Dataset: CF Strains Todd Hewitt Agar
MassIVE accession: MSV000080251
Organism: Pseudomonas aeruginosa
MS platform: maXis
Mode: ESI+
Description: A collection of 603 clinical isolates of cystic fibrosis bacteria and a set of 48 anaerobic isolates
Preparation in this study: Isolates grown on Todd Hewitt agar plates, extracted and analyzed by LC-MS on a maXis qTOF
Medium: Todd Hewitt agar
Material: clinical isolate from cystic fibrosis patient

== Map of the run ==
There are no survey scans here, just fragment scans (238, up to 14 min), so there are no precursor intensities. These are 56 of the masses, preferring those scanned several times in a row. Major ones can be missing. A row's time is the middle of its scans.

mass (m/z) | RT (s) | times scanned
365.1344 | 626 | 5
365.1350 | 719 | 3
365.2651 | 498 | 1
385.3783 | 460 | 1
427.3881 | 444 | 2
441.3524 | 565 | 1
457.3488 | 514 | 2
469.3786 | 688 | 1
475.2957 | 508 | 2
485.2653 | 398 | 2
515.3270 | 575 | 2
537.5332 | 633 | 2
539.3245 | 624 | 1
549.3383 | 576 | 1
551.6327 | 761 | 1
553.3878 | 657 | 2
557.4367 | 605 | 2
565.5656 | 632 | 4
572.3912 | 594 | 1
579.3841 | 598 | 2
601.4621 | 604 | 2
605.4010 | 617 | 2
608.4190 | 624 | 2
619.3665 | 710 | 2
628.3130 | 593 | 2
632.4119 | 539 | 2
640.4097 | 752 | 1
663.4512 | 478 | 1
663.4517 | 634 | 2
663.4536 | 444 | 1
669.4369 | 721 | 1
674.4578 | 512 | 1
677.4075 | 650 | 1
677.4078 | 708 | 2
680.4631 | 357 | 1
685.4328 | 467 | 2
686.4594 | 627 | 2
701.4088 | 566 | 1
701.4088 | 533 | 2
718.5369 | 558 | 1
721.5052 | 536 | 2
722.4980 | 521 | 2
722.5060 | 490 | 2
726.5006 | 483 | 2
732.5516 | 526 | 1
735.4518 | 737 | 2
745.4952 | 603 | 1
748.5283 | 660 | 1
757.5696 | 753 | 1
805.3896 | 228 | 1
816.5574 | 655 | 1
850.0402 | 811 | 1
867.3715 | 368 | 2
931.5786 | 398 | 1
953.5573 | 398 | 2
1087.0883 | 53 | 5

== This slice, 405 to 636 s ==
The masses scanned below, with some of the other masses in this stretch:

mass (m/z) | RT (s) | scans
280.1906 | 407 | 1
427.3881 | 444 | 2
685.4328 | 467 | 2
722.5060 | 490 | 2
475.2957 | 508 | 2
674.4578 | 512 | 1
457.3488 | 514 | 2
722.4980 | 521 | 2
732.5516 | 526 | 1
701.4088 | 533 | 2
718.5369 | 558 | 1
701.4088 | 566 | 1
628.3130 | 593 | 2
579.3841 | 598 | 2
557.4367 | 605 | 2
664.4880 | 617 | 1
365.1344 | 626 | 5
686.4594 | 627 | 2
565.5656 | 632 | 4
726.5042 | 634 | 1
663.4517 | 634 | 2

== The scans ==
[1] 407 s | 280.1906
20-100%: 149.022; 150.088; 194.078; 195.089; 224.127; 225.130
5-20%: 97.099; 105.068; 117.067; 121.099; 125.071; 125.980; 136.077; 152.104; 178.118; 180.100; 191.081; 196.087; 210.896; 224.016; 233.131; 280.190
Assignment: Likely formula C16H25NO3 ([M+H]+, ion C16H26NO3+).
Fragment ions: 280.190 C16H26NO3+ (precursor); 224.127 C12H18NO3+ (C4H8 lost); 180.100 C10H14NO2+; 149.022 C8H5O3+; 105.068 C8H9+

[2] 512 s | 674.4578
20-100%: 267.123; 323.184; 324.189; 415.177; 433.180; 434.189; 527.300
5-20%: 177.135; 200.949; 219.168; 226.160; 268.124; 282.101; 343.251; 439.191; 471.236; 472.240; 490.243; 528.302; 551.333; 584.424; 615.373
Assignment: Likely CC(C)(C)c1cc(CCC(=O)OCC(CO)(CO)COC(=O)CCc2cc(C(C)(C)C)c(O)c(C(C)(C)C)c2)cc(C(C)(C)C)c1O (C39H60O8, [M+NH4]+).
Fragment ions: 490.243 C26H36NO8+; 323.184 C18H27O5+; 267.123 C14H19O5+; 226.160 C16H20N+
Possible structures for C39H60O8 [M+NH4]+ (probability): CC(C)(C)c1cc(CCC(=O)OCC(CO)(CO)COC(=O)CCc2cc(C(C)(C)C)c(O)c(C(C)(C)C)c2)cc(C(C)(C)C)c1O: 72%; not listed: 28%

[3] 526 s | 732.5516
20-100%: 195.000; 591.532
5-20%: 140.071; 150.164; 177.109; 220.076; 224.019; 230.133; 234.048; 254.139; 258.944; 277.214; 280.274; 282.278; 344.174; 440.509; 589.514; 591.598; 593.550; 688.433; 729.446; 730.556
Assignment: Lipid: PE 35:1 (C40H78NO8P, [M+H]+).
Fragment ions: 593.550 C38H73O4+; 591.532 C38H71O4+; 589.514 C38H69O4+; 282.278 C18H36NO+; 277.214 C18H29O2+; 254.139 C13H20NO4+; 220.076 C15H10NO+; 140.071 C7H10NO2+

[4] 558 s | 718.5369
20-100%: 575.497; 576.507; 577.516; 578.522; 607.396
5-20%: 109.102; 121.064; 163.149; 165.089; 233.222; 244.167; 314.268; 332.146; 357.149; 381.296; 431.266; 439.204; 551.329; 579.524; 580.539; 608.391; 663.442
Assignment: Level 3: PE 34:1 | C39H76NO8P | [M+H]+.
Fragment ions: 577.516 C37H69O4+; 576.507 C33H71NO4P+; 381.296 C23H41O4+; 314.268 C18H36NO3+; 244.167 C16H22NO+; 165.089 C10H13O2+; 163.149 C12H19+; 121.064 C8H9O+

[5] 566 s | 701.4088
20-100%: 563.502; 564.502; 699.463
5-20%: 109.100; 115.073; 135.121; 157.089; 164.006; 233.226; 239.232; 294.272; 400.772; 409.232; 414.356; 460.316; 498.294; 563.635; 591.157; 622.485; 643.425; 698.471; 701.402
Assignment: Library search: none. Formula: undetermined.

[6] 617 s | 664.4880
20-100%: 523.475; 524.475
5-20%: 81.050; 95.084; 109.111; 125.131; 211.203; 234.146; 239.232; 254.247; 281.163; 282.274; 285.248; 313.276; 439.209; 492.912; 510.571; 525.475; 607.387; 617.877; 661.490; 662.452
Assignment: phosphatidylethanolamine; PE 30:0; C35H70NO8P; [M+H]+.
Fragment ions: 523.475 C33H63O4+; 254.247 C16H32NO+; 125.131 C9H17+; 95.084 C7H11+

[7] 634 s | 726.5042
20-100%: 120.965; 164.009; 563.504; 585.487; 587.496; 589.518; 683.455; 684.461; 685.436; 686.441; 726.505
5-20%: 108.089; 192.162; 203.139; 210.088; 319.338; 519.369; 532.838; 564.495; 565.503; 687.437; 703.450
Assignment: Tentative composition C38H74NNaO8P+.
Fragment ions: 726.505 C38H74NNaO8P+ (precursor); 684.461 C35H68NNaO8P+ (C3H6 lost); 683.455 C36H69NaO8P+ (C2H5N lost); 587.496 C36H68NaO4+; 203.139 C12H20NaO+

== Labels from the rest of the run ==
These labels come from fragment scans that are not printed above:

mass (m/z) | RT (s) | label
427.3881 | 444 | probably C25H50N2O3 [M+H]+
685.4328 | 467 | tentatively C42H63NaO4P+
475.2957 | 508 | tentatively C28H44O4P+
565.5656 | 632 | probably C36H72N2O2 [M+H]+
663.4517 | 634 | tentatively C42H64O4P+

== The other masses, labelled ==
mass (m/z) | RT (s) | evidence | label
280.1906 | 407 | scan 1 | probably C16H25NO3 [M+H]+
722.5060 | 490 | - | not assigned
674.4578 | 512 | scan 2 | likely CC(C)(C)c1cc(CCC(=O)OCC(CO)(CO)COC(=O)CCc2cc(C(C)(C)C)c(O)c(C(C)(C)C)c2)cc(C(C)(C)C)c1O, C39H60O8 [M+NH4]+, usually a lab contaminant
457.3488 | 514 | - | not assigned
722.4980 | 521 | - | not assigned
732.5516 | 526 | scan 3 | PE 35:1, C40H78NO8P [M+H]+
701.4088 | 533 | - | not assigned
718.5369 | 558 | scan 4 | PE 34:1, C39H76NO8P [M+H]+
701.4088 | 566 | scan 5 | not assigned
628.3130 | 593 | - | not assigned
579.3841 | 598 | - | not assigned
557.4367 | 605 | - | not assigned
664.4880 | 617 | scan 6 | PE 30:0, C35H70NO8P [M+H]+
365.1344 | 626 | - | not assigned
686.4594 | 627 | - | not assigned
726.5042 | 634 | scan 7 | tentatively C38H74NNaO8P+